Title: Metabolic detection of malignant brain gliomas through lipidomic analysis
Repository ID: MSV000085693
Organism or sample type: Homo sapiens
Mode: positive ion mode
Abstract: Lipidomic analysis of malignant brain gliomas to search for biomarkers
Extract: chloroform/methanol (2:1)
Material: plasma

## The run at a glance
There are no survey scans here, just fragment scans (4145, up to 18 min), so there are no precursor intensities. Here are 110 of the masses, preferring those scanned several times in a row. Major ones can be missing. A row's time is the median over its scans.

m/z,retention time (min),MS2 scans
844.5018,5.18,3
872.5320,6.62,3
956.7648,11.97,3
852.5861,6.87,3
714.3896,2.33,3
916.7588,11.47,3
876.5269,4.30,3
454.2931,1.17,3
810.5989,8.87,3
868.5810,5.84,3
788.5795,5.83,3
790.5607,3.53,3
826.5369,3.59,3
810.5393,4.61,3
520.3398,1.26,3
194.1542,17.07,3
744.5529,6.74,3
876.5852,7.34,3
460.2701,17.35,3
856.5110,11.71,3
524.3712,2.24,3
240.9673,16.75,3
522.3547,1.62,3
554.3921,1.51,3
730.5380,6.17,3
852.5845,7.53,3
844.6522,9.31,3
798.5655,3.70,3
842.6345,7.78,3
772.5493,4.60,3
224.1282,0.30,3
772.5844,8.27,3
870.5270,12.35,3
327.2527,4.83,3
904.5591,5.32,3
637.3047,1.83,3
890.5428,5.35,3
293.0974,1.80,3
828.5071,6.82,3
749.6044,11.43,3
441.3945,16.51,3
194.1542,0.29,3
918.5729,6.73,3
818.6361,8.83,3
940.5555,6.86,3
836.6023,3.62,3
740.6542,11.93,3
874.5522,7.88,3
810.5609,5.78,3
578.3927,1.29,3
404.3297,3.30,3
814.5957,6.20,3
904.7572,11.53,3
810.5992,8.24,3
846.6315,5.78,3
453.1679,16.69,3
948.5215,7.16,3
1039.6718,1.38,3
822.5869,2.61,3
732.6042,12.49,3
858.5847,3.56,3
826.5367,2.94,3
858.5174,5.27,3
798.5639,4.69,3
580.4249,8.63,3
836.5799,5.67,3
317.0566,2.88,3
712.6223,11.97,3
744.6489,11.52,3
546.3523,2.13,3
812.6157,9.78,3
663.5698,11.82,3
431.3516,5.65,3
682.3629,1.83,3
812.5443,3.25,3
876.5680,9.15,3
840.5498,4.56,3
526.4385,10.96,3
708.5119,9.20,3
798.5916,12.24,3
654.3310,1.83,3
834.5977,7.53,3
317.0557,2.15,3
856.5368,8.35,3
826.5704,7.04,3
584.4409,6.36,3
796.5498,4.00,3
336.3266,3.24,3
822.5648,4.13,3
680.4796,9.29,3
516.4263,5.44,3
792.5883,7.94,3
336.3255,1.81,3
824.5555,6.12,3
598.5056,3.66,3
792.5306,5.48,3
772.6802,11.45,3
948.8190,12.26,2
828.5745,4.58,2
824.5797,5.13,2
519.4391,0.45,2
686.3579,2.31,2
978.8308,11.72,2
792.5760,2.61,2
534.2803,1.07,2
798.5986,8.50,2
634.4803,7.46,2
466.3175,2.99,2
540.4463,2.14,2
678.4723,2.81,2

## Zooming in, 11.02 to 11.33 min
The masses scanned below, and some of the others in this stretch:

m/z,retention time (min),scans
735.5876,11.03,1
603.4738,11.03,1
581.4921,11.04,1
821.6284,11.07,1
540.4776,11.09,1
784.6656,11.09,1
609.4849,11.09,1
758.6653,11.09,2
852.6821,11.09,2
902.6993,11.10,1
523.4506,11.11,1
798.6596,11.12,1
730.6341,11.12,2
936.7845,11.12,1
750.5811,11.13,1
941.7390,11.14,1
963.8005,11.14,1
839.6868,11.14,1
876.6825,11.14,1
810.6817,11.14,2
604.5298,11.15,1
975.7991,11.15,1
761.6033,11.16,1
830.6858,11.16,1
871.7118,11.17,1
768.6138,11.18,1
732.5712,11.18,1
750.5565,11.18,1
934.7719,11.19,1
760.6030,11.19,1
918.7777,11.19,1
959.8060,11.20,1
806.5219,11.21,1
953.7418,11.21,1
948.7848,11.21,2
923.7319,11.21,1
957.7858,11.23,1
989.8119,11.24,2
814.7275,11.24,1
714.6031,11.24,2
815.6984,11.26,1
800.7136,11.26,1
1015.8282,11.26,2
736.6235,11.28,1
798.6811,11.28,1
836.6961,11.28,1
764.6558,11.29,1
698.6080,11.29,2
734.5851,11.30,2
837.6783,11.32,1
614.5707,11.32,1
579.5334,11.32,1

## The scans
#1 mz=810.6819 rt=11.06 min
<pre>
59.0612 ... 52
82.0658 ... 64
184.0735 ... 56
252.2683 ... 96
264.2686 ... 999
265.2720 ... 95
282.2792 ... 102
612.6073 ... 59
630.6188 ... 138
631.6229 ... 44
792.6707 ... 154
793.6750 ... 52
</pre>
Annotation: hexosylceramide; HexCer 18:1;O2/24:1; C48H91NO8; [M+H]+. Double-bond positions are not determined.
Assigned peaks: 82.0658 C5H8N+; 252.2683 C17H34N+; 264.2686 C18H34N+; 282.2792 C18H36NO+; 630.6188 C42H80NO2+ loss of C6H12O6; 792.6707 C48H90NO7+ loss of H2O

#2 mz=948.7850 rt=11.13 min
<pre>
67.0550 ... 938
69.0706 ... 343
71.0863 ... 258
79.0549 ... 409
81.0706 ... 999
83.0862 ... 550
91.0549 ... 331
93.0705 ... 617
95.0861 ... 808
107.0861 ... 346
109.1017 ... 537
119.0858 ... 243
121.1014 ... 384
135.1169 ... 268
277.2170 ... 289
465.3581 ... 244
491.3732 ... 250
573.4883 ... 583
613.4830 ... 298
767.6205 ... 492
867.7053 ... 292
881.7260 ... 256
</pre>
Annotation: Fragments with one fitting formula: 135.1169 C10H15+, 121.1014 C9H13+, 119.0858 C9H11+, 109.1017 C8H13+, 107.0861 C8H11+, 95.0861 C7H11+, 93.0705 C7H9+, 91.0549 C7H7+, 83.0862 C6H11+, 81.0706 C6H9+, 79.0549 C6H7+, 71.0863 C5H11+, 69.0706 C5H9+, 67.0550 C5H7+. Often a marker: 91.0549 (benzyl or tropylium); isomers are possible.

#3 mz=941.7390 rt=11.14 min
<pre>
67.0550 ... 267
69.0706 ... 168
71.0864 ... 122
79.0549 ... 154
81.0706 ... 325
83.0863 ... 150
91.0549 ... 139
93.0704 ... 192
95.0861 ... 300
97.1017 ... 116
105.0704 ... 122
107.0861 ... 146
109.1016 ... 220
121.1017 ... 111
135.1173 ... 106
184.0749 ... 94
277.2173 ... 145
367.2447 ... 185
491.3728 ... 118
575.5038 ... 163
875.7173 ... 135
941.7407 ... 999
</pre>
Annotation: Fragments with one fitting formula: 135.1173 C10H15+, 121.1017 C9H13+, 109.1016 C8H13+, 107.0861 C8H11+, 105.0704 C8H9+, 97.1017 C7H13+, 95.0861 C7H11+, 93.0704 C7H9+, 91.0549 C7H7+, 83.0863 C6H11+, 81.0706 C6H9+, 79.0549 C6H7+, 71.0864 C5H11+, 69.0706 C5H9+, 67.0550 C5H7+. Often a marker: 91.0549 (benzyl or tropylium); isomers are possible.

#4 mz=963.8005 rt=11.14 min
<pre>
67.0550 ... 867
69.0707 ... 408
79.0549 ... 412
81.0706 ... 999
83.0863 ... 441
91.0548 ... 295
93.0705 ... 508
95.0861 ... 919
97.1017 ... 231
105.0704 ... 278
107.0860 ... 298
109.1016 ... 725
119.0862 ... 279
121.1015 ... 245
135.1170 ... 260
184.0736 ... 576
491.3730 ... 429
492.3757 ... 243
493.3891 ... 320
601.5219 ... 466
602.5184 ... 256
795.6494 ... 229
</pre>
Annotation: Fragments with one fitting formula: 135.1170 C10H15+, 121.1015 C9H13+, 119.0862 C9H11+, 109.1016 C8H13+, 107.0860 C8H11+, 105.0704 C8H9+, 97.1017 C7H13+, 95.0861 C7H11+, 93.0705 C7H9+, 91.0548 C7H7+, 83.0863 C6H11+, 81.0706 C6H9+, 79.0549 C6H7+, 69.0707 C5H9+, 67.0550 C5H7+. Often a marker: 91.0548 (benzyl or tropylium); isomers are possible.

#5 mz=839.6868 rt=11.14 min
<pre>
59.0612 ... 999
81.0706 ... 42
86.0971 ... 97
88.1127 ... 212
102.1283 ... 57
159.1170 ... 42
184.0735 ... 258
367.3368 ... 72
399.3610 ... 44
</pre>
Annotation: Fragments with one fitting formula: 102.1283 C6H16N+, 88.1127 C5H14N+, 86.0971 C5H12N+, 59.0612 C2H7N2+.

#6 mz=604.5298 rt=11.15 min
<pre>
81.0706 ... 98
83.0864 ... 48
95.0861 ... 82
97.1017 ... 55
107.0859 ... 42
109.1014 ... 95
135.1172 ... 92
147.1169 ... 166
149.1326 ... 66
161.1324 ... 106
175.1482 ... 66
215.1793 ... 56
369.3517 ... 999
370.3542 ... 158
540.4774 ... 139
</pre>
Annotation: Likely formula C38H66O4 ([M+NH4]+, ion C38H70NO4+).
Assigned peaks: 81.0706 C6H9+; 83.0864 C6H11+; 95.0861 C7H11+; 97.1017 C7H13+; 107.0859 C8H11+; 109.1014 C8H13+; 135.1172 C10H15+; 147.1169 C11H15+; 149.1326 C11H17+; 161.1324 C12H17+; 175.1482 C13H19+; 215.1793 C16H23+; 369.3517 C27H45+; 540.4774 C36H62NO2+

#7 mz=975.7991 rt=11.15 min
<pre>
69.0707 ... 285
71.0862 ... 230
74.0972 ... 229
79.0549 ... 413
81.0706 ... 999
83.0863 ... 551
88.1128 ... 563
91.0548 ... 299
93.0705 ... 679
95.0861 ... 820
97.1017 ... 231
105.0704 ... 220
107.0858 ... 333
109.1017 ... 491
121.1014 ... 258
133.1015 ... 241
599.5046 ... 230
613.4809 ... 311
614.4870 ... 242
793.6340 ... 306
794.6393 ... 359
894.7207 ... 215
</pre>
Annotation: Fragments with one fitting formula: 133.1015 C10H13+, 121.1014 C9H13+, 109.1017 C8H13+, 107.0858 C8H11+, 105.0704 C8H9+, 97.1017 C7H13+, 95.0861 C7H11+, 93.0705 C7H9+, 91.0548 C7H7+, 88.1128 C5H14N+, 83.0863 C6H11+, 81.0706 C6H9+, 79.0549 C6H7+, 74.0972 C4H12N+, 71.0862 C5H11+, 69.0707 C5H9+. Often a marker: 91.0548 (benzyl or tropylium); isomers are possible.

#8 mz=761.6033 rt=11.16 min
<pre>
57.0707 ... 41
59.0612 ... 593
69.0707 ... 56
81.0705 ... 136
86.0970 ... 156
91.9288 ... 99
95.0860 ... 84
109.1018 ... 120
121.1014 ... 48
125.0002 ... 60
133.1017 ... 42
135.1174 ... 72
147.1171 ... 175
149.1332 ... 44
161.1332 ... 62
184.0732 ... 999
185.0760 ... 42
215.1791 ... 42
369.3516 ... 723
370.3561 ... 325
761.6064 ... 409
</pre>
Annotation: Fragments with one fitting formula: 161.1332 C12H17+, 147.1171 C11H15+, 135.1174 C10H15+, 109.1018 C8H13+, 95.0860 C7H11+, 86.0970 C5H12N+, 81.0705 C6H9+, 69.0707 C5H9+, 59.0612 C2H7N2+.

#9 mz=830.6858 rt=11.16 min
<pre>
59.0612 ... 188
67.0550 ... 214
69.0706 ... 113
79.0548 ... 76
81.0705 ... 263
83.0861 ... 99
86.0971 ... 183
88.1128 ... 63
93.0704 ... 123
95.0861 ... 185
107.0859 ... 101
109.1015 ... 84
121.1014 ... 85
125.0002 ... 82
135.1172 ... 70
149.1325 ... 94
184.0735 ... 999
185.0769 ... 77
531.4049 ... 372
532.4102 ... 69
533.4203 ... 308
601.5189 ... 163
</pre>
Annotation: Fragments with one fitting formula: 149.1325 C11H17+, 135.1172 C10H15+, 121.1014 C9H13+, 109.1015 C8H13+, 107.0859 C8H11+, 95.0861 C7H11+, 93.0704 C7H9+, 88.1128 C5H14N+, 86.0971 C5H12N+, 83.0861 C6H11+, 81.0705 C6H9+, 79.0548 C6H7+, 69.0706 C5H9+, 67.0550 C5H7+, 59.0612 C2H7N2+.

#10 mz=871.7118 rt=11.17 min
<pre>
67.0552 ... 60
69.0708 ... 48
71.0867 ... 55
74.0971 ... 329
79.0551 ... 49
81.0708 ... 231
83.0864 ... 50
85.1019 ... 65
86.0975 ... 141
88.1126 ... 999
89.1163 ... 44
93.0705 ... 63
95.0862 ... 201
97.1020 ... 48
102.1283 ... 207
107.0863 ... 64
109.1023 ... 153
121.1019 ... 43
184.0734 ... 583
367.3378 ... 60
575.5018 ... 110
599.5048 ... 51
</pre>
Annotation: Fragments with one fitting formula: 109.1023 C8H13+, 107.0863 C8H11+, 102.1283 C6H16N+, 95.0862 C7H11+, 93.0705 C7H9+, 88.1126 C5H14N+, 86.0975 C5H12N+, 85.1019 C6H13+, 81.0708 C6H9+, 74.0971 C4H12N+, 71.0867 C5H11+, 67.0552 C5H7+.

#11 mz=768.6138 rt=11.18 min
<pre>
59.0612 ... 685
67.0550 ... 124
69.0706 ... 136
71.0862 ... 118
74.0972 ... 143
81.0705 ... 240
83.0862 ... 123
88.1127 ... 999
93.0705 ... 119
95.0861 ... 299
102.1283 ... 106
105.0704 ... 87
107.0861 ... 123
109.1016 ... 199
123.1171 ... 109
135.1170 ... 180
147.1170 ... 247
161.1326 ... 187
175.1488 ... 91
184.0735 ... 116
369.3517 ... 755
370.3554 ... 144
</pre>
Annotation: Best ion formula, uncertain: C48H82NO6+.
Assigned peaks: 67.0550 C5H7+; 69.0706 C5H9+; 71.0862 C5H11+; 81.0705 C6H9+; 83.0862 C6H11+; 93.0705 C7H9+; 95.0861 C7H11+; 105.0704 C8H9+; 107.0861 C8H11+; 109.1016 C8H13+; 123.1171 C9H15+; 135.1170 C10H15+; 147.1170 C11H15+; 161.1326 C12H17+; 175.1488 C13H19+; 369.3517 C27H45+

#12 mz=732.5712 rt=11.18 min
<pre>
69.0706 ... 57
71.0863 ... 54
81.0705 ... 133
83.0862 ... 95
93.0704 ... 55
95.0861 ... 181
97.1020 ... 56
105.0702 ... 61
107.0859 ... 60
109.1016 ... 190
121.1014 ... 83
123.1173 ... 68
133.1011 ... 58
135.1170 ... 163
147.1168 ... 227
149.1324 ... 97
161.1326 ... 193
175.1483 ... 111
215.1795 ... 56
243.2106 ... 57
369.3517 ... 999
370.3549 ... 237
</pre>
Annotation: Fragments with one fitting formula: 161.1326 C12H17+, 149.1324 C11H17+, 147.1168 C11H15+, 135.1170 C10H15+, 133.1011 C10H13+, 123.1173 C9H15+, 121.1014 C9H13+, 109.1016 C8H13+, 107.0859 C8H11+, 105.0702 C8H9+, 97.1020 C7H13+, 95.0861 C7H11+, 93.0704 C7H9+, 83.0862 C6H11+, 81.0705 C6H9+, 71.0863 C5H11+, 69.0706 C5H9+.

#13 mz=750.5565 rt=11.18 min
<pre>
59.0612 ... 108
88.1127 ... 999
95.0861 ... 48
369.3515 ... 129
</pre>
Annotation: Fragments with one fitting formula: 88.1127 C5H14N+, 59.0612 C2H7N2+.

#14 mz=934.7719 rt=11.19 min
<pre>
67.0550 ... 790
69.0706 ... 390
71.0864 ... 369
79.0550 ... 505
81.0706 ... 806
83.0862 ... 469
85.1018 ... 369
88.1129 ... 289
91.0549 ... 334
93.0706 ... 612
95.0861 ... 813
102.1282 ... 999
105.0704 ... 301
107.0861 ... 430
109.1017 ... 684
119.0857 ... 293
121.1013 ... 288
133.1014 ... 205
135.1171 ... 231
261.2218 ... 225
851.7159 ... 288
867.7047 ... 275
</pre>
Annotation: Best ion formula, uncertain: C56H104NO9+. This ion alone may not settle the call.
Assigned peaks: 67.0550 C5H7+; 69.0706 C5H9+; 71.0864 C5H11+; 79.0550 C6H7+; 81.0706 C6H9+; 83.0862 C6H11+; 85.1018 C6H13+; 88.1129 C5H14N+; 91.0549 C7H7+; 93.0706 C7H9+; 95.0861 C7H11+; 102.1282 C6H16N+; 105.0704 C8H9+; 107.0861 C8H11+; 109.1017 C8H13+; 119.0857 C9H11+; 121.1013 C9H13+; 133.1014 C10H13+; 135.1171 C10H15+; 261.2218 C18H29O+; 851.7159 C55H95O6+

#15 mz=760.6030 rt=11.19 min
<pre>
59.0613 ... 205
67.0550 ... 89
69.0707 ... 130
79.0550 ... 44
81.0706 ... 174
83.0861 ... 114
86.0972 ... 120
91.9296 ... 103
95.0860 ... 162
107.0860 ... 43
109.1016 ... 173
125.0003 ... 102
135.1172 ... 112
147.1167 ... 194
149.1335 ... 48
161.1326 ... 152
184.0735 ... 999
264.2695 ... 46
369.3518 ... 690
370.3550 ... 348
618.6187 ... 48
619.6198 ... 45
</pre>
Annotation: Fragments with one fitting formula: 161.1326 C12H17+, 147.1167 C11H15+, 135.1172 C10H15+, 109.1016 C8H13+, 95.0860 C7H11+, 86.0972 C5H12N+, 83.0861 C6H11+, 81.0706 C6H9+, 69.0707 C5H9+, 67.0550 C5H7+, 59.0613 C2H7N2+.

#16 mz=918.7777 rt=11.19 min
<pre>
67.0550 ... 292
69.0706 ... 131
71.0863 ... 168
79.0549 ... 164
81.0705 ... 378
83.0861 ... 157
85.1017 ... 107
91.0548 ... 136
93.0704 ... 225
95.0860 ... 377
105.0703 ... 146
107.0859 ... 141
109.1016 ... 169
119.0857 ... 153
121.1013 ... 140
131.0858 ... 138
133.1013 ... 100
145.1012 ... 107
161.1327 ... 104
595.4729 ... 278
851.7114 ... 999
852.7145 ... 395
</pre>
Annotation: Fragments with one fitting formula: 161.1327 C12H17+, 145.1012 C11H13+, 133.1013 C10H13+, 131.0858 C10H11+, 121.1013 C9H13+, 119.0857 C9H11+, 109.1016 C8H13+, 107.0859 C8H11+, 105.0703 C8H9+, 95.0860 C7H11+, 93.0704 C7H9+, 91.0548 C7H7+, 85.1017 C6H13+, 83.0861 C6H11+, 81.0705 C6H9+, 79.0549 C6H7+, 71.0863 C5H11+, 69.0706 C5H9+, 67.0550 C5H7+.

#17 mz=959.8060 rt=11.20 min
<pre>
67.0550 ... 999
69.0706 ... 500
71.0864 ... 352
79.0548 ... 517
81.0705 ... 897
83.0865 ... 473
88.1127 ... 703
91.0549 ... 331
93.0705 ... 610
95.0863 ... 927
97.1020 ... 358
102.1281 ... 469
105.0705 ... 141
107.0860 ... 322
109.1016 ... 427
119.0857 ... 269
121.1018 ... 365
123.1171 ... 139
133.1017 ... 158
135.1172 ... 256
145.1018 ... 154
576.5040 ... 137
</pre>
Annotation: Best ion formula, uncertain: C61H108NaO6+.
Assigned peaks: 67.0550 C5H7+; 69.0706 C5H9+; 71.0864 C5H11+; 79.0548 C6H7+; 81.0705 C6H9+; 83.0865 C6H11+; 91.0549 C7H7+; 93.0705 C7H9+; 95.0863 C7H11+; 97.1020 C7H13+; 105.0705 C8H9+; 107.0860 C8H11+; 109.1016 C8H13+; 119.0857 C9H11+; 121.1018 C9H13+; 123.1171 C9H15+; 133.1017 C10H13+; 135.1172 C10H15+; 145.1018 C11H13+

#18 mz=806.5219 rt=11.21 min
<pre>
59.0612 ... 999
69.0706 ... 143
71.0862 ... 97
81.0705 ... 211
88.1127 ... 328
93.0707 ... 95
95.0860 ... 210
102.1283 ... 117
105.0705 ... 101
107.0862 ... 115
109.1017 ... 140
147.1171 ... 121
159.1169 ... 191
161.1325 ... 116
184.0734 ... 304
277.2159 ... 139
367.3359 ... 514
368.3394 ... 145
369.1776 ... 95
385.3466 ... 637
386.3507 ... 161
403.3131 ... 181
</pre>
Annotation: Fragments with one fitting formula: 161.1325 C12H17+, 159.1169 C12H15+, 147.1171 C11H15+, 109.1017 C8H13+, 107.0862 C8H11+, 105.0705 C8H9+, 102.1283 C6H16N+, 95.0860 C7H11+, 93.0707 C7H9+, 88.1127 C5H14N+, 81.0705 C6H9+, 71.0862 C5H11+, 69.0706 C5H9+, 59.0612 C2H7N2+.

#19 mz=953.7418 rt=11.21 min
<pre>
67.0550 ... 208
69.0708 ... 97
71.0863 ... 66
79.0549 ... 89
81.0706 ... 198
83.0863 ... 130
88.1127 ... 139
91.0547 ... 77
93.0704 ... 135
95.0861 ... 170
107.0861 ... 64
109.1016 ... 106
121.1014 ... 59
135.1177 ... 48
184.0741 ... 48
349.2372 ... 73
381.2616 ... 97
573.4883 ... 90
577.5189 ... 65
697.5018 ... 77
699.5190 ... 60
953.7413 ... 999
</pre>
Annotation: Fragments with one fitting formula: 135.1177 C10H15+, 121.1014 C9H13+, 109.1016 C8H13+, 107.0861 C8H11+, 95.0861 C7H11+, 93.0704 C7H9+, 91.0547 C7H7+, 88.1127 C5H14N+, 83.0863 C6H11+, 81.0706 C6H9+, 79.0549 C6H7+, 71.0863 C5H11+, 69.0708 C5H9+, 67.0550 C5H7+. Often a marker: 91.0547 (benzyl or tropylium); isomers are possible.

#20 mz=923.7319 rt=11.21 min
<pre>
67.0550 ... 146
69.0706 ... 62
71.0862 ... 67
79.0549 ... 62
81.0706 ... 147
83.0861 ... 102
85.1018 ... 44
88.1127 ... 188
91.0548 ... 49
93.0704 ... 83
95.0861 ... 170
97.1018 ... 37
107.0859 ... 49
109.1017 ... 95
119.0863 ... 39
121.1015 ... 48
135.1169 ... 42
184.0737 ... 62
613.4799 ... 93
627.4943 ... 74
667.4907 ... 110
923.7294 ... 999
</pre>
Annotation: Fragments with one fitting formula: 135.1169 C10H15+, 121.1015 C9H13+, 119.0863 C9H11+, 109.1017 C8H13+, 107.0859 C8H11+, 97.1018 C7H13+, 95.0861 C7H11+, 93.0704 C7H9+, 91.0548 C7H7+, 88.1127 C5H14N+, 85.1018 C6H13+, 83.0861 C6H11+, 81.0706 C6H9+, 79.0549 C6H7+, 71.0862 C5H11+, 69.0706 C5H9+, 67.0550 C5H7+. Often a marker: 91.0548 (benzyl or tropylium); isomers are possible.

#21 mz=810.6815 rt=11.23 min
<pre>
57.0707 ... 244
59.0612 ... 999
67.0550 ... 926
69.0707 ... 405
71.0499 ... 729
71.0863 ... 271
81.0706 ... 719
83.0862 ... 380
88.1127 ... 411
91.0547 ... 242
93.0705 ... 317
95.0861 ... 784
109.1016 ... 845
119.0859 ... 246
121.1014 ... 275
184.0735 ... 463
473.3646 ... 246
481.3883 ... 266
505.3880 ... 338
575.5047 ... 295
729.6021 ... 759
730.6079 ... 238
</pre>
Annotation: Fragments with one fitting formula: 121.1014 C9H13+, 119.0859 C9H11+, 109.1016 C8H13+, 95.0861 C7H11+, 93.0705 C7H9+, 91.0547 C7H7+, 88.1127 C5H14N+, 83.0862 C6H11+, 81.0706 C6H9+, 71.0863 C5H11+, 71.0499 C4H7O+, 69.0707 C5H9+, 67.0550 C5H7+, 59.0612 C2H7N2+, 57.0707 C4H9+. Often a marker: 91.0547 (benzyl or tropylium); isomers are possible.

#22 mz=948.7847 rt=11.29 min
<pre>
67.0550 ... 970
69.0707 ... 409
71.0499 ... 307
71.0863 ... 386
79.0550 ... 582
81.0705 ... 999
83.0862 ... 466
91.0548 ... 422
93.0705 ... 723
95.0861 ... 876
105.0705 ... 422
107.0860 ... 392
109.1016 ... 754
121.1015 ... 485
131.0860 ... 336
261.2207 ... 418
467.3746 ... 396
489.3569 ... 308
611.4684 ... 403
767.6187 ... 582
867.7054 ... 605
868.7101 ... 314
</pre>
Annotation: Fragments with one fitting formula: 131.0860 C10H11+, 121.1015 C9H13+, 109.1016 C8H13+, 107.0860 C8H11+, 105.0705 C8H9+, 95.0861 C7H11+, 93.0705 C7H9+, 91.0548 C7H7+, 83.0862 C6H11+, 81.0705 C6H9+, 79.0550 C6H7+, 71.0863 C5H11+, 71.0499 C4H7O+, 69.0707 C5H9+, 67.0550 C5H7+. Often a marker: 91.0548 (benzyl or tropylium); isomers are possible.

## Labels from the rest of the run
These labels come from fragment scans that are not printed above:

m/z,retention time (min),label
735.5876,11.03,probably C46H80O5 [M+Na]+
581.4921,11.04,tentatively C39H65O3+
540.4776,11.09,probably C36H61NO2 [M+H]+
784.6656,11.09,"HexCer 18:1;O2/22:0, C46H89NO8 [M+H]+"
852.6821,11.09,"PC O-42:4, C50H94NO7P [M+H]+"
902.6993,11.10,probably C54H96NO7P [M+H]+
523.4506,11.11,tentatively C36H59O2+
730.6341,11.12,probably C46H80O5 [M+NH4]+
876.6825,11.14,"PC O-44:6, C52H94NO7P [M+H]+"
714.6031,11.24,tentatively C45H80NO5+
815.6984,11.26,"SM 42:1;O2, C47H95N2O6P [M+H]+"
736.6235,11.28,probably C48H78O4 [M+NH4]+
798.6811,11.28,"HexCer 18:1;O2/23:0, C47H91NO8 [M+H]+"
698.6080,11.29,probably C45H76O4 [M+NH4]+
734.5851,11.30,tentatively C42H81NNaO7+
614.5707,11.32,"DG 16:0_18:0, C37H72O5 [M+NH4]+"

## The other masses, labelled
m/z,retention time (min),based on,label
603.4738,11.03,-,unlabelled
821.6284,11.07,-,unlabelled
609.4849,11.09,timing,probably [M+Na]+ of the molecule that gives 604.5298 (C38H66O4)
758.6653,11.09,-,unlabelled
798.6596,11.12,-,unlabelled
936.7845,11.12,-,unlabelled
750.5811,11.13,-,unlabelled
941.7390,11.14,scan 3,unlabelled
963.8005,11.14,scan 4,unlabelled
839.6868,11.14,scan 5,unlabelled
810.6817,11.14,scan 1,"HexCer 18:1;O2/24:1, C48H91NO8 [M+H]+"
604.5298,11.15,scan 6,probably C38H66O4 [M+NH4]+
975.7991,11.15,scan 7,unlabelled
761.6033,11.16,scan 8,unlabelled
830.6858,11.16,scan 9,unlabelled
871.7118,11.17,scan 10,unlabelled
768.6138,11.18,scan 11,tentatively C48H82NO6+
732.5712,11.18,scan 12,unlabelled
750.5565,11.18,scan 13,unlabelled
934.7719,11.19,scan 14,tentatively C56H104NO9+
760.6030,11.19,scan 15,unlabelled
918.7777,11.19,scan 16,unlabelled
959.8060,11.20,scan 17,tentatively C61H108NaO6+
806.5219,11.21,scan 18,unlabelled
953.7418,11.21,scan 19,unlabelled
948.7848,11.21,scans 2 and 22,unlabelled
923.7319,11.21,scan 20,unlabelled
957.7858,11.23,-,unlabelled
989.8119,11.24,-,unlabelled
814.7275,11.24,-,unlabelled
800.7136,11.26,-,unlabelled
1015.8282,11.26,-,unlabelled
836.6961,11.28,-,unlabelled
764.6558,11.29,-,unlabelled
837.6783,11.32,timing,probably [M+Na]+ of the molecule that gives 815.6984 (SM 42:1;O2)
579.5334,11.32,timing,probably [M+H-H2O]+ of the molecule that gives 614.5707 (DG 16:0_18:0)

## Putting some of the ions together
- At 11.15 min, 2 masses probably come from one molecule, C38H66O4: 604.5298 [M+NH4]+ and 609.4849 [M+Na]+.
- At 11.26 min, 2 masses probably come from one molecule, SM 42:1;O2 (C47H95N2O6P): 815.6984 [M+H]+ and 837.6783 [M+Na]+.
- At 11.32 min, 2 masses probably come from one molecule, DG 16:0_18:0 (C37H72O5): 614.5707 [M+NH4]+ and 579.5334 [M+H-H2O]+.